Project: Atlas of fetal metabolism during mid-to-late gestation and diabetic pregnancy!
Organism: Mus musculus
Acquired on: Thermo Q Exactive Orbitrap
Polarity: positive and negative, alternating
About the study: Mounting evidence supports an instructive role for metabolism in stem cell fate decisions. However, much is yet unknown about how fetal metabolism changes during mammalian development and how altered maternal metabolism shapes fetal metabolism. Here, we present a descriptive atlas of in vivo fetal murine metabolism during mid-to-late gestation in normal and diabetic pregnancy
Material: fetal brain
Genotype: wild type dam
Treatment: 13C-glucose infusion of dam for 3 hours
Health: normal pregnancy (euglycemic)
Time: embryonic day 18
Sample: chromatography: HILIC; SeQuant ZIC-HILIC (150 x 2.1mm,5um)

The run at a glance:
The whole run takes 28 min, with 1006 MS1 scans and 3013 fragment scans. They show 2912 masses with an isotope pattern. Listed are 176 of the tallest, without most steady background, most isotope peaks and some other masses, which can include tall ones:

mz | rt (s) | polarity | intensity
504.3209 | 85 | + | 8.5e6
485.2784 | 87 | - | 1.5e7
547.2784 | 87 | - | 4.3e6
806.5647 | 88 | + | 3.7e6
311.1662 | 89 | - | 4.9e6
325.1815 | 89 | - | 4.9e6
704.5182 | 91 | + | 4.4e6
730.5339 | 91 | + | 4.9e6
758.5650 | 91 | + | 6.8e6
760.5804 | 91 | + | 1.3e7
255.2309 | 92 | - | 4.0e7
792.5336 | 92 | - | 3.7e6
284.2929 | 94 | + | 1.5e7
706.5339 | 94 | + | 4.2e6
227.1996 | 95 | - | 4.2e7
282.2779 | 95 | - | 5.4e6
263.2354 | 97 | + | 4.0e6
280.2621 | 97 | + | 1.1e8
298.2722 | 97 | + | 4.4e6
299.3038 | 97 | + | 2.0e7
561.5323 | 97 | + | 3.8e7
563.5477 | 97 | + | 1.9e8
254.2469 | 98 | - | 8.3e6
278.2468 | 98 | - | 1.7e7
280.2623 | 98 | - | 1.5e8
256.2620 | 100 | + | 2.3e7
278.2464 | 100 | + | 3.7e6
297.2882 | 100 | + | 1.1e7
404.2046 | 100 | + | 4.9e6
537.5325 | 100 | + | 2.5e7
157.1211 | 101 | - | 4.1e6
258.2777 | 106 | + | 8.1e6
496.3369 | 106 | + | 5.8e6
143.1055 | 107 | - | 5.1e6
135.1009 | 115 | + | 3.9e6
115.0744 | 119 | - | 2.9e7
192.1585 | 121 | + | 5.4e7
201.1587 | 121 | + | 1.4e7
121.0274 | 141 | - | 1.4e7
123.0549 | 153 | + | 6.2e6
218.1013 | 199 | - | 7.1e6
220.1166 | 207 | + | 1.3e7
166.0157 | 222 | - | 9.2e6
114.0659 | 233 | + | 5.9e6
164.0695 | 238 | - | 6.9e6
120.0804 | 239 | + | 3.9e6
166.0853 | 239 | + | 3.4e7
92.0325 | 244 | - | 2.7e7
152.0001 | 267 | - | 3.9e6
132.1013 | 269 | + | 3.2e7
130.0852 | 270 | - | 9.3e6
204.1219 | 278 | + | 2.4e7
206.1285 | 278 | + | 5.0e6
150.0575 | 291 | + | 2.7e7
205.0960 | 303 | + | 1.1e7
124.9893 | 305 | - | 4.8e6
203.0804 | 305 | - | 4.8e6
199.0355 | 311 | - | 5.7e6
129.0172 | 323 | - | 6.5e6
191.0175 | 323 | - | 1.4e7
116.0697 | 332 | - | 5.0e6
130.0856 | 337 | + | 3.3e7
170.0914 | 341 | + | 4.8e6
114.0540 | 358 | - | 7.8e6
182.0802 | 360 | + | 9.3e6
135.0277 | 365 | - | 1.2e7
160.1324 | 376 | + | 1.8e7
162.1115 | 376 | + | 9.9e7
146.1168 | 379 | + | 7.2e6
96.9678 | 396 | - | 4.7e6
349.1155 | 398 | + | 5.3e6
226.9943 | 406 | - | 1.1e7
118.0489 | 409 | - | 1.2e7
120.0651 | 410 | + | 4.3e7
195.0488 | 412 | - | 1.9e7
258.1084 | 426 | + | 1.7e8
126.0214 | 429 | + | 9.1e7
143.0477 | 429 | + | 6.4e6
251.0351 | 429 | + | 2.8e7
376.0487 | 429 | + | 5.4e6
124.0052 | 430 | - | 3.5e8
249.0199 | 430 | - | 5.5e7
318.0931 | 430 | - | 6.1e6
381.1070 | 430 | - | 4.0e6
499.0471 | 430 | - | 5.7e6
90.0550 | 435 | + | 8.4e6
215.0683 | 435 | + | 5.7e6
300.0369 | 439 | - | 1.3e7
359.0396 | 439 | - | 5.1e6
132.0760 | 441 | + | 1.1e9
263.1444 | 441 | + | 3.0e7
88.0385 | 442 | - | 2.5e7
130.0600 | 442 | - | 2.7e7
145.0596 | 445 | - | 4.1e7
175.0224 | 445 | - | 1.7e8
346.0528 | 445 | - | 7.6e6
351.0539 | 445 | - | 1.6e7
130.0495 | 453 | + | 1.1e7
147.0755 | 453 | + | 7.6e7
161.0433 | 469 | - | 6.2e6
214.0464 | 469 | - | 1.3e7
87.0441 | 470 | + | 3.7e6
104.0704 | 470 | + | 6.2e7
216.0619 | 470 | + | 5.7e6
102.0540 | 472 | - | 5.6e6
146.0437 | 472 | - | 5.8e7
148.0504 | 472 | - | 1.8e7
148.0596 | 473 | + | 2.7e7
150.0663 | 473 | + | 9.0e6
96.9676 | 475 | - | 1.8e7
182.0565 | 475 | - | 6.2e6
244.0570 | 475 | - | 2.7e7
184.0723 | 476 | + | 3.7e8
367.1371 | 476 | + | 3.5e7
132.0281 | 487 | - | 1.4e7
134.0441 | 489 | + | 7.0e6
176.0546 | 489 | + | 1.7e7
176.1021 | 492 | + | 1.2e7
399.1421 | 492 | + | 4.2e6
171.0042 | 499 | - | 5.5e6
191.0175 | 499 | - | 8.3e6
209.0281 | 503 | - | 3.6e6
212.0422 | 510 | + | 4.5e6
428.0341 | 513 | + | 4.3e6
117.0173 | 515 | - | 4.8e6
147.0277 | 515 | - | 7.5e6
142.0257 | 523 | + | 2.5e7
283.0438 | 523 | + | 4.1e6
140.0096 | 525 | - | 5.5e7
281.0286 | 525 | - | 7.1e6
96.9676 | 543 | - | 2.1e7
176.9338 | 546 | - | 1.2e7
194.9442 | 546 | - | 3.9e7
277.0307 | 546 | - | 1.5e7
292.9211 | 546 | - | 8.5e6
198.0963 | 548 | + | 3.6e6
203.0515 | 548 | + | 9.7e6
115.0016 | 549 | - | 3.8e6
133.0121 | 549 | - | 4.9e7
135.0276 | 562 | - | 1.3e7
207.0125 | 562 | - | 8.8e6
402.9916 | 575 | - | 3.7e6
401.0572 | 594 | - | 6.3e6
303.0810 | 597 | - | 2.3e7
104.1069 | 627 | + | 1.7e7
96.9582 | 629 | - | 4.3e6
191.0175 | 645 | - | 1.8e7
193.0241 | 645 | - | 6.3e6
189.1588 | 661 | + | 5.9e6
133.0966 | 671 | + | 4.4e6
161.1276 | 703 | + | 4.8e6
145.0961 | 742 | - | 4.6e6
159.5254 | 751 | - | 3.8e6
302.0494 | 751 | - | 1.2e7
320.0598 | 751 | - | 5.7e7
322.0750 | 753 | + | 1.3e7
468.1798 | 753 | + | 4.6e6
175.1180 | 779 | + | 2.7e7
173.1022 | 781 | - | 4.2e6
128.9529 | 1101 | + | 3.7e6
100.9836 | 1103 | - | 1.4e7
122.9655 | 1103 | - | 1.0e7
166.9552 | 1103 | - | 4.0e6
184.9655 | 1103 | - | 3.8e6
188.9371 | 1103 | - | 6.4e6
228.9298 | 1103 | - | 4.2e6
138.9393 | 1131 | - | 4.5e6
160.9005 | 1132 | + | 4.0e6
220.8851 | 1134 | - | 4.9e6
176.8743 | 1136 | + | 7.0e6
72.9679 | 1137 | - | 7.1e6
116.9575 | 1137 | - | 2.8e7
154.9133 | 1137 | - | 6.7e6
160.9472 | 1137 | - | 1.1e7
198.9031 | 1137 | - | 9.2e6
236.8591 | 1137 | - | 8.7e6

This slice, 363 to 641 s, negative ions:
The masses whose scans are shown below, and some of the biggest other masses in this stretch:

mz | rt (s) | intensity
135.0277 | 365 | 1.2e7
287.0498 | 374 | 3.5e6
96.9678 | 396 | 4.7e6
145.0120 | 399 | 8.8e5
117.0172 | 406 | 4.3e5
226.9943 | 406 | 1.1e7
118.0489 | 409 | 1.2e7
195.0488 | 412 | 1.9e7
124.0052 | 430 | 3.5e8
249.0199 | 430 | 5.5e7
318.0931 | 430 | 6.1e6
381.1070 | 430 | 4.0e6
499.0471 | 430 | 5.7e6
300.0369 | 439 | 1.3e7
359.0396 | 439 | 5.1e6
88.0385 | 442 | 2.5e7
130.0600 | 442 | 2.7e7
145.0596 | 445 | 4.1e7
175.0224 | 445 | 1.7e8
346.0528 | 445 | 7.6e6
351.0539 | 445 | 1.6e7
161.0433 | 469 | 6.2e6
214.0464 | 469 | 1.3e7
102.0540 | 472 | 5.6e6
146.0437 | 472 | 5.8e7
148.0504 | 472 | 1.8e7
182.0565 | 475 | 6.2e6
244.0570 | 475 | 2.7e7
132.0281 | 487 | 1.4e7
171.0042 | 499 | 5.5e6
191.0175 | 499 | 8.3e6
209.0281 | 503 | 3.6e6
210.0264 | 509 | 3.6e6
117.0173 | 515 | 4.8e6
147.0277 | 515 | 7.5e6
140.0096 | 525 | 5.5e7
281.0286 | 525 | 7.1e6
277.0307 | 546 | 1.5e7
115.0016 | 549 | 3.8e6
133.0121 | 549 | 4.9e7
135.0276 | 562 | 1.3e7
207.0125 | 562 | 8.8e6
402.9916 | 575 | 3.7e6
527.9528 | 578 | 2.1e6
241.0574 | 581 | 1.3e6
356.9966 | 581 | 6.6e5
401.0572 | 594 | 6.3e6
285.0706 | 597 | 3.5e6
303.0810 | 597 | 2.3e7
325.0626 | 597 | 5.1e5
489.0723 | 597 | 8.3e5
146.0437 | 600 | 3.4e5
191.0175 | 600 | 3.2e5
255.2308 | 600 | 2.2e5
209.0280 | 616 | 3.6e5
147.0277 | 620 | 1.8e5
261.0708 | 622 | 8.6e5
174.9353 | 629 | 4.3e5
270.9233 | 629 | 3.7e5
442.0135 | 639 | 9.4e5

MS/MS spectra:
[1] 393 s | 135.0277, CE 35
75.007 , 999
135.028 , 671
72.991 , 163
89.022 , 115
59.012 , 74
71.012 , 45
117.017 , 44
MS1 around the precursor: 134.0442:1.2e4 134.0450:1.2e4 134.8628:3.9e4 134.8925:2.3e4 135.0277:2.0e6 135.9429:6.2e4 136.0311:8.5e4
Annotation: Mass differences fit CH2O2 to 89.022, C2H4O2 to 75.007. Formula: undetermined. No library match.

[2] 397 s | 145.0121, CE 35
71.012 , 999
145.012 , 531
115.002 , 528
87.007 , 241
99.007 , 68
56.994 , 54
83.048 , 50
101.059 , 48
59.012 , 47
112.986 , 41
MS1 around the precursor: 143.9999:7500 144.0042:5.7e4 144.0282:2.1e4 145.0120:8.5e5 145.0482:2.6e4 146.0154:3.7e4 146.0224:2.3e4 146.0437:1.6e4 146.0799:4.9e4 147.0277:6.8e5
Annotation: Mass differences fit CH2O to 115.002, C2H2O3 to 71.012. Formula: undetermined. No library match.

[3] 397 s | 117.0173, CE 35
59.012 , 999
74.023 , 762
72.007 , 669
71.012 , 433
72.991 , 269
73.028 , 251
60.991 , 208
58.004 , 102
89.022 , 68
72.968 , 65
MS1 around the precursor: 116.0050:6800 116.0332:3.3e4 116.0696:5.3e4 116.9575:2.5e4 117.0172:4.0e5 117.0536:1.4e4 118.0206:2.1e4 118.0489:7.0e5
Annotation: Mass differences fit CO2 to 73.028, CH2O2 to 71.012. Formula: undetermined. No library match.

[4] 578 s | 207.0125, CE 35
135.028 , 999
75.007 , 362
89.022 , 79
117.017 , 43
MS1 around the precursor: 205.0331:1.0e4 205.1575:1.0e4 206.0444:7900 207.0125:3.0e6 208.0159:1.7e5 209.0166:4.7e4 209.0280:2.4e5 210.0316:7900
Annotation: Best ion formula, uncertain: C6H7O8-. This scan alone may not settle the call. Much of the strong signal is not assigned to this ion.

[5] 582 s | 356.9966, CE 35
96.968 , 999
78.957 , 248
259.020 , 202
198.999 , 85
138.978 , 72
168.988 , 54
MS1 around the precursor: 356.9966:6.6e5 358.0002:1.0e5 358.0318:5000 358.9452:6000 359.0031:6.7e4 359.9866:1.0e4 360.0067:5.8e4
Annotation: Best ion formula, uncertain: C6H15O13P2-. This ion alone may not settle the call. Much of the strong signal is not assigned to this ion.

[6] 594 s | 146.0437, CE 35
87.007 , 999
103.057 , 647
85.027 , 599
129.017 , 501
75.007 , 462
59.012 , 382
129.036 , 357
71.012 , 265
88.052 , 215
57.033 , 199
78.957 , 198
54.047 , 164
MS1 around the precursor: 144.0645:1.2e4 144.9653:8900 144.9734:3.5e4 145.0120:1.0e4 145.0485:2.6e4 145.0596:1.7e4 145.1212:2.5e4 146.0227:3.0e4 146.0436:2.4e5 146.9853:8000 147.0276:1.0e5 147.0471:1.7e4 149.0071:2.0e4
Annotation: Mass differences fit NH3 to 129.017, C2H5NO2 to 71.012. Formula: undetermined. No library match.

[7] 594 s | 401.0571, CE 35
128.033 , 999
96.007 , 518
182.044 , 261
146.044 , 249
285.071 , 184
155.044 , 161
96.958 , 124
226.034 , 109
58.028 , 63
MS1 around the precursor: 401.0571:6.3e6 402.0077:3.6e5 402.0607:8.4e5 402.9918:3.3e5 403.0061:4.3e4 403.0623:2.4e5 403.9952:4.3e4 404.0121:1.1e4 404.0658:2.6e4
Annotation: Candidate ion formulas, none certain: C13H13N4O11-, score 0.11. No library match.

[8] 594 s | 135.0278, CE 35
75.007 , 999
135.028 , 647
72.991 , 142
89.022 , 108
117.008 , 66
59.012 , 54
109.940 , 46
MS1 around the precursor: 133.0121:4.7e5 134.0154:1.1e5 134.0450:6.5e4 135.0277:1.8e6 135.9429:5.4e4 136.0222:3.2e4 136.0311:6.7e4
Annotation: Mass differences fit CH2O2 to 89.022, C2H4O2 to 75.007. Formula: undetermined. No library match.

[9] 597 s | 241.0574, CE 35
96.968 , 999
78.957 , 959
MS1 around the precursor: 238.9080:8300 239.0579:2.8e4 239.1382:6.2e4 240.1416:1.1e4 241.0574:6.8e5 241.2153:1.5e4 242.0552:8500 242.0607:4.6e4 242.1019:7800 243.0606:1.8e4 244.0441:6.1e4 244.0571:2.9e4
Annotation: C6H14N2O6P-; most likely C6H15N2O6P as [M-H]-. No structure assigned. Much of the strong signal is not assigned to this ion.

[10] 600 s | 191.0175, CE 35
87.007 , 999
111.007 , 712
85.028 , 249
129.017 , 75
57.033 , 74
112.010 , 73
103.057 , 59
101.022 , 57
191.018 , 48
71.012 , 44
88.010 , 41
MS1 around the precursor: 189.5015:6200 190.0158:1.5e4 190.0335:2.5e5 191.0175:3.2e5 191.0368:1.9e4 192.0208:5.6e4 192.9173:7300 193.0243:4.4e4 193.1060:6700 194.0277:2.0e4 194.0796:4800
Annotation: The ion is C6H7O7-. This scan alone may not settle the call. Much of the strong signal is not assigned to this ion.

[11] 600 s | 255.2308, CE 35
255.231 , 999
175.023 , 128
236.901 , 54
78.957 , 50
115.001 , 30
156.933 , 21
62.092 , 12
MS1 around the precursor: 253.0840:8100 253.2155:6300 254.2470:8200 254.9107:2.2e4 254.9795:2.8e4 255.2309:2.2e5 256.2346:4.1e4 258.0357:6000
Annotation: The ion is C16H31O2-.

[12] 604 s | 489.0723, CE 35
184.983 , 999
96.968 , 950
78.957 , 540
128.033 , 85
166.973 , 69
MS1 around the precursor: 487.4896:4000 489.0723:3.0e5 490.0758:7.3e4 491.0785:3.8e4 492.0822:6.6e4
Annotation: Reads as inorganic or metal-containing ion.

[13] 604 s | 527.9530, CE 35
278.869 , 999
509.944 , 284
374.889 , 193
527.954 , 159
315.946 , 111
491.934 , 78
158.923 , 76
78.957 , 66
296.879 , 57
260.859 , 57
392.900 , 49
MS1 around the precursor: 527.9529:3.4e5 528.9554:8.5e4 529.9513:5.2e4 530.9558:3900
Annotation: Reads as inorganic or metal-containing ion.

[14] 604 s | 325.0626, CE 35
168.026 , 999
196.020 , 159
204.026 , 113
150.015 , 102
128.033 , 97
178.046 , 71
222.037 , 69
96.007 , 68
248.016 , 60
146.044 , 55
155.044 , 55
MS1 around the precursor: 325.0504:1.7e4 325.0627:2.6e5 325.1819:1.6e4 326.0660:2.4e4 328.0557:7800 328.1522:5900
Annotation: The ion is C11H14N2NaO8-. This ion alone may not settle the call.

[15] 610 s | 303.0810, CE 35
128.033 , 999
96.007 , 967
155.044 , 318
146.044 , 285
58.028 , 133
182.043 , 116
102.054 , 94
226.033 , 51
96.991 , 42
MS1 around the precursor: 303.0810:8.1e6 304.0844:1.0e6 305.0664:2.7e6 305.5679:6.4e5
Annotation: Likely spaglumic acid, CC(=O)NC(CC(=O)O)C(=O)NC(CCC(=O)O)C(=O)O or a close isomer (C11H16N2O8, [M-H]-).

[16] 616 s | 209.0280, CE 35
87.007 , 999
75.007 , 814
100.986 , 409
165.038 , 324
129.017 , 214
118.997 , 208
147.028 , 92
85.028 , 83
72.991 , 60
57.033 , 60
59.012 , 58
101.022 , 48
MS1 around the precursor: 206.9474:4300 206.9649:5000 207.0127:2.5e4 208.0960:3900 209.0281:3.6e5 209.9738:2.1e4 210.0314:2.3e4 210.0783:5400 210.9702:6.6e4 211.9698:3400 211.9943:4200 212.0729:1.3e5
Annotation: C6H9O8-; most likely C6H10O8 as [M-H]-. No structure assigned. Much of the strong signal is not assigned to this ion.

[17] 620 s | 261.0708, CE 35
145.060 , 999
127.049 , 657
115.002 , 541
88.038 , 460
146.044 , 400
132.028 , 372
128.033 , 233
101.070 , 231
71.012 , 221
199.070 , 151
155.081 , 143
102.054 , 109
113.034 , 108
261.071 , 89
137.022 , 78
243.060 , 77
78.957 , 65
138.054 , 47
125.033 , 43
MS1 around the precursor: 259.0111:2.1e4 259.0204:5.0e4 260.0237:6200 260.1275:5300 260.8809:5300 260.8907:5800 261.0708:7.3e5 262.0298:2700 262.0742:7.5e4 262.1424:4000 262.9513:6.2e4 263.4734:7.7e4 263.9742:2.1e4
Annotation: The ion is C9H13N2O7-.

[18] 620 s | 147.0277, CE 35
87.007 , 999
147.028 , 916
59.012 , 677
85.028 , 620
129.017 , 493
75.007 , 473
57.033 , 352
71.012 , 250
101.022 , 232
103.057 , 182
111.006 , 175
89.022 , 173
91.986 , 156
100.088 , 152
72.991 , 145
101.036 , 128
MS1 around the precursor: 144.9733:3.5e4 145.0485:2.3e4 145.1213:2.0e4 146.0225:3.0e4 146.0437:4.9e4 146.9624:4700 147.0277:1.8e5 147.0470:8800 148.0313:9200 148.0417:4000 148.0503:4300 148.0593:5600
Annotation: Mass differences fit H2O to 129.017, 2 H2O to 111.006, CH2O2 to 101.022, C2H4O2 to 87.007. Formula: undetermined. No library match.

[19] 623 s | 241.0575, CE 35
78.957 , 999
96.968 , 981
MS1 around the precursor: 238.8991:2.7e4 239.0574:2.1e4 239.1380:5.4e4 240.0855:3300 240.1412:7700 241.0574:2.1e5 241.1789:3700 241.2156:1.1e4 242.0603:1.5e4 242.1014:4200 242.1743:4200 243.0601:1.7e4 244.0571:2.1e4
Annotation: The ion is C6H14N2O6P-. Much of the strong signal is not assigned to this ion.

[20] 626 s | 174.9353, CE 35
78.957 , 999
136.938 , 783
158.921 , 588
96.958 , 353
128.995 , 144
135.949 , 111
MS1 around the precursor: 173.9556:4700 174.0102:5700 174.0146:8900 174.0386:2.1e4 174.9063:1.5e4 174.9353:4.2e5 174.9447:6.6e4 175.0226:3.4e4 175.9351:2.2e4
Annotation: Reads as inorganic or metal-containing ion.

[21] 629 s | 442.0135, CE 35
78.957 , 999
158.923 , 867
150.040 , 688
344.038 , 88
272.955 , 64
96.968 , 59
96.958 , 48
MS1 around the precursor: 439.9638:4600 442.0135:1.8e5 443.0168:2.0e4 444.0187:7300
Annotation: Likely Guanosine diphosphate, Nc1nc(=O)c2ncn(C3OC(COP(=O)(O)OP(=O)(O)O)C(O)C3O)c2[nH]1 (C10H15N5O11P2, [M-H]-). Much of the strong signal is not assigned to this ion.

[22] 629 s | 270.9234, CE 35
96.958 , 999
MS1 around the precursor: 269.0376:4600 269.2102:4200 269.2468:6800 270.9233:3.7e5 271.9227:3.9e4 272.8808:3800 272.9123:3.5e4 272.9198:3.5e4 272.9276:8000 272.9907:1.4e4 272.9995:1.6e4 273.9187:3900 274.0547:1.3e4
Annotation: Reads as inorganic or metal-containing ion.

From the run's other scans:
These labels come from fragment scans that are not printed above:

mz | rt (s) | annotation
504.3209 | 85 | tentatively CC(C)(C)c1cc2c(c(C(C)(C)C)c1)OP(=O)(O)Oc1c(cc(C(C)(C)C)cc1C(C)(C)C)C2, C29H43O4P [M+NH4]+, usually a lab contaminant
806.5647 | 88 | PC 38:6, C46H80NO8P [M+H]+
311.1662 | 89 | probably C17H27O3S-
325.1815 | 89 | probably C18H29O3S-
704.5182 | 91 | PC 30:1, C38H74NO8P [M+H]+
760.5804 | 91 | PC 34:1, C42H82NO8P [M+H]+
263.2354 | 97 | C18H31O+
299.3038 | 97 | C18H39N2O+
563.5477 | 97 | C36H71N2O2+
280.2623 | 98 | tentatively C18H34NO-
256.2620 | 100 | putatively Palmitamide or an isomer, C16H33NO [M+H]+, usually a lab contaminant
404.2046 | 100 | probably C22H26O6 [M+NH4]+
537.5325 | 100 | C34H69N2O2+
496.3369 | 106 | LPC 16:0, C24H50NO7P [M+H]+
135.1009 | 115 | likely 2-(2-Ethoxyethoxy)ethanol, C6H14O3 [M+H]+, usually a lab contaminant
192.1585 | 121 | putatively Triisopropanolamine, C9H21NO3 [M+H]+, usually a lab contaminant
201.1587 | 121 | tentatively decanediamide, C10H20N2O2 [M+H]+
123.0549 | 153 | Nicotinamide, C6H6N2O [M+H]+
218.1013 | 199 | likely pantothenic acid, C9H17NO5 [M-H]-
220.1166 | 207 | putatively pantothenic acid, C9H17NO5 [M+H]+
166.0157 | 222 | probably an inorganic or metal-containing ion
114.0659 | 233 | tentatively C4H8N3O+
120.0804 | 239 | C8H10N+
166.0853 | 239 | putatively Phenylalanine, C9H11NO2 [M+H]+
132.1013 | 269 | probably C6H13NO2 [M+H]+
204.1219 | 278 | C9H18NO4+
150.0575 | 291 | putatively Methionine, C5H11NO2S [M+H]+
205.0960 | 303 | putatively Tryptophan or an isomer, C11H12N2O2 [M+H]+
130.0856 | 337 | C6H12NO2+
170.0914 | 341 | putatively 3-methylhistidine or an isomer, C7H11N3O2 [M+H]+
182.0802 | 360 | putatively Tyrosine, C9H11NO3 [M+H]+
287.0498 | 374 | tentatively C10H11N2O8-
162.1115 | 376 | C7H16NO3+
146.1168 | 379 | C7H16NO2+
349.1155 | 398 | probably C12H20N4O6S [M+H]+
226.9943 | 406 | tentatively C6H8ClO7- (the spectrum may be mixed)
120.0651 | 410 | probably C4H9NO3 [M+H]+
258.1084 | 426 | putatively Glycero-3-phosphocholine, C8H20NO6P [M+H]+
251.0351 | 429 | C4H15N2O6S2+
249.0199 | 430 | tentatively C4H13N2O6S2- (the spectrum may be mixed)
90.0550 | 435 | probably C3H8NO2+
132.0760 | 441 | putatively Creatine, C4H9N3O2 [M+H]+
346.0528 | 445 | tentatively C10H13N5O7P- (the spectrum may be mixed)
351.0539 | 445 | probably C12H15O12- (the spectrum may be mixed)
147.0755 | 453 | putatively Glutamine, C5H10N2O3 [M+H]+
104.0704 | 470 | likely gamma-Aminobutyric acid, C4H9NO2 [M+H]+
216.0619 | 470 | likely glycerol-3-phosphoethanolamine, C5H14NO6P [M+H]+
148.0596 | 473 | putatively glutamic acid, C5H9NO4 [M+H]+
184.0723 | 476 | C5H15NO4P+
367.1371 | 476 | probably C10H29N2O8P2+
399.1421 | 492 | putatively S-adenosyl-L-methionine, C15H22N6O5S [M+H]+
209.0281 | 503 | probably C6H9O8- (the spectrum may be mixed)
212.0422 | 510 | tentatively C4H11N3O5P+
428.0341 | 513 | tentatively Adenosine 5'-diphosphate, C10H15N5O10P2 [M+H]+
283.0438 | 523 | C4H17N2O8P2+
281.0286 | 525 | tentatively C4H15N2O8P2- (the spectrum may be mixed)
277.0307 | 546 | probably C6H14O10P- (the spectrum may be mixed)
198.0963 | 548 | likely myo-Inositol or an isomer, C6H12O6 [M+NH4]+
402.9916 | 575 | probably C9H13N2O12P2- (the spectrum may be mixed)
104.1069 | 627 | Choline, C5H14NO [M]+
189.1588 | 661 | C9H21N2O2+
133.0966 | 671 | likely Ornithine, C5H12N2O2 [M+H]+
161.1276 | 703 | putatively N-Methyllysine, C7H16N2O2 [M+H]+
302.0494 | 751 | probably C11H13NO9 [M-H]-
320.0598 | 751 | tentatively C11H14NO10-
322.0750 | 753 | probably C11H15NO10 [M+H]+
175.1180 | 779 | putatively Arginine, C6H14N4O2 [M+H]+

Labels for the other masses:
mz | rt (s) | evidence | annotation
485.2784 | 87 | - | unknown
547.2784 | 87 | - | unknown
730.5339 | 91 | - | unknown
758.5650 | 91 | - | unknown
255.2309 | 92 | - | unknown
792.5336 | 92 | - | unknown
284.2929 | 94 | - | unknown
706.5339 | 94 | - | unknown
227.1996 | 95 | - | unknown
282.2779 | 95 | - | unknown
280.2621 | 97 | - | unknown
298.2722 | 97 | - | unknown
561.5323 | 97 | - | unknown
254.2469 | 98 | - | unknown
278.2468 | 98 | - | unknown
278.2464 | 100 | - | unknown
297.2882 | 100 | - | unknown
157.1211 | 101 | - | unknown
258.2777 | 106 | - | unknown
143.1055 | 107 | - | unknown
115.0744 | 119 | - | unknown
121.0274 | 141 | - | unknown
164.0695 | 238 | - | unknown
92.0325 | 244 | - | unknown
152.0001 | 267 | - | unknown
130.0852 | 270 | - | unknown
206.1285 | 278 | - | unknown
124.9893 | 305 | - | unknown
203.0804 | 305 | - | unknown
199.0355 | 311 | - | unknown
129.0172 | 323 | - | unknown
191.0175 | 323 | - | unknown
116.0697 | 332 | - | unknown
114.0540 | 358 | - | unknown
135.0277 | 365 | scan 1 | unknown
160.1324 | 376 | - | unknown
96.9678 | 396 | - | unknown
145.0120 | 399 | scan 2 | unknown
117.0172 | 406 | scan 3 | unknown
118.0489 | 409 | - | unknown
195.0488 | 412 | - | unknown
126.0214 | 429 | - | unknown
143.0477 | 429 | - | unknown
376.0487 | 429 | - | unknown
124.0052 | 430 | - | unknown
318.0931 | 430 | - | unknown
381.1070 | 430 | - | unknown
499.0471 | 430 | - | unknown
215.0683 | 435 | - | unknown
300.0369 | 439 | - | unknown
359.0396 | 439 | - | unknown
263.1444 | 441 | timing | probably [2M+H]+ of the molecule that gives 132.0760 (putatively Creatine)
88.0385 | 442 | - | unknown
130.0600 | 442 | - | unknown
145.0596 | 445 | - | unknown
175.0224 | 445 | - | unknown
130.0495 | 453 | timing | probably [M+H-NH3]+ of the molecule that gives 147.0755 (putatively Glutamine)
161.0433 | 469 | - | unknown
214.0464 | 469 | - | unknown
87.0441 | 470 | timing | probably [M+H-NH3]+ of the molecule that gives 104.0704 (likely gamma-Aminobutyric acid)
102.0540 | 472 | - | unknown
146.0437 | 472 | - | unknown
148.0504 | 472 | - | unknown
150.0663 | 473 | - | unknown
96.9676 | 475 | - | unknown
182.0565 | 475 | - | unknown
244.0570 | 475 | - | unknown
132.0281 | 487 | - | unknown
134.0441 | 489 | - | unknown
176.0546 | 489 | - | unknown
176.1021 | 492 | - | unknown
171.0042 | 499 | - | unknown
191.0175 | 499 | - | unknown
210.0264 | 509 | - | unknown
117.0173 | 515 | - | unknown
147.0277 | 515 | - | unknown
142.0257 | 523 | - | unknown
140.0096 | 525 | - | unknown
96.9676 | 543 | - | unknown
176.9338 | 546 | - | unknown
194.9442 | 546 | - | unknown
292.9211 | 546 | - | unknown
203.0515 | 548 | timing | probably [M+Na]+ of the molecule that gives 198.0963 (likely myo-Inositol or an isomer)
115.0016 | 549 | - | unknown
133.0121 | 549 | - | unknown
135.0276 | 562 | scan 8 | unknown
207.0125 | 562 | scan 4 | tentatively C6H7O8- (the spectrum may be mixed)
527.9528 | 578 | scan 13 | probably an inorganic or metal-containing ion
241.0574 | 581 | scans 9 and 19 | probably C6H15N2O6P [M-H]- (the spectrum may be mixed)
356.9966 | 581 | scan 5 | tentatively C6H15O13P2- (the spectrum may be mixed)
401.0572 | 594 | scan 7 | unknown
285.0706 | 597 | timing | probably [M-H-H2O]- of the molecule that gives 303.0810 (likely spaglumic acid or an isomer)
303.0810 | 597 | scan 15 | likely spaglumic acid or an isomer, C11H16N2O8 [M-H]-
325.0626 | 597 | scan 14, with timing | probably [M+Na-2H]- of the molecule that gives 303.0810 (likely spaglumic acid or an isomer)
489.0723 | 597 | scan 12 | probably an inorganic or metal-containing ion
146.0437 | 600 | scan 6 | unknown
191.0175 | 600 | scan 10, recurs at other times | probably C6H7O7- (the spectrum may be mixed) (perhaps background, or a peak's tail)
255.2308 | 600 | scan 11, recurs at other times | probably C16H31O2- (perhaps background, or a peak's tail)
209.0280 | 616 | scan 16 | probably C6H10O8 [M-H]- (the spectrum may be mixed)
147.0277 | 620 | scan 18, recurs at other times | unknown (perhaps background, or a peak's tail)
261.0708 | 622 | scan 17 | probably C9H13N2O7-
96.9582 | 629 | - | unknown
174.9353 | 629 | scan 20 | probably an inorganic or metal-containing ion
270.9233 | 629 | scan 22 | probably an inorganic or metal-containing ion
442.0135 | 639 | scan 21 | likely Guanosine diphosphate, C10H15N5O11P2 [M-H]- (the spectrum may be mixed)
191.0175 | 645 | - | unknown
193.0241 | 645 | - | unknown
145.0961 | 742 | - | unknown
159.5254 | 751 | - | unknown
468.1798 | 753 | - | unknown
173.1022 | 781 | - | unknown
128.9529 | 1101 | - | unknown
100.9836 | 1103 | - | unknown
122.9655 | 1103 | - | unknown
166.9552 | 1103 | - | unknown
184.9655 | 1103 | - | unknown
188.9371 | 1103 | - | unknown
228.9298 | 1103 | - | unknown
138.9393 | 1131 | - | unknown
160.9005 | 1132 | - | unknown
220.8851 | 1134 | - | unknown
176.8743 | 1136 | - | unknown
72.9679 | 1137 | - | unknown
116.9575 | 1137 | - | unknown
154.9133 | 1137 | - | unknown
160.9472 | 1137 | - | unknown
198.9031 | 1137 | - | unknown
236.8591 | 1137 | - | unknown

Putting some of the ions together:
- At 441 s, 2 masses probably come from one molecule, putatively Creatine (C4H9N3O2): 132.0760 [M+H]+ and 263.1444 [2M+H]+.
- At 453 s, 2 masses probably come from one molecule, putatively Glutamine (C5H10N2O3): 147.0755 [M+H]+ and 130.0495 [M+H-NH3]+.
- At 470 s, 2 masses probably come from one molecule, likely gamma-Aminobutyric acid (C4H9NO2): 104.0704 [M+H]+ and 87.0441 [M+H-NH3]+.
- At 548 s, 2 masses probably come from one molecule, likely myo-Inositol or an isomer (C6H12O6): 198.0963 [M+NH4]+ and 203.0515 [M+Na]+.
- At 597 s, 3 masses probably come from one molecule, likely spaglumic acid or an isomer (C11H16N2O8): 303.0810 [M-H]-, 325.0626 [M+Na-2H]- and 285.0706 [M-H-H2O]-.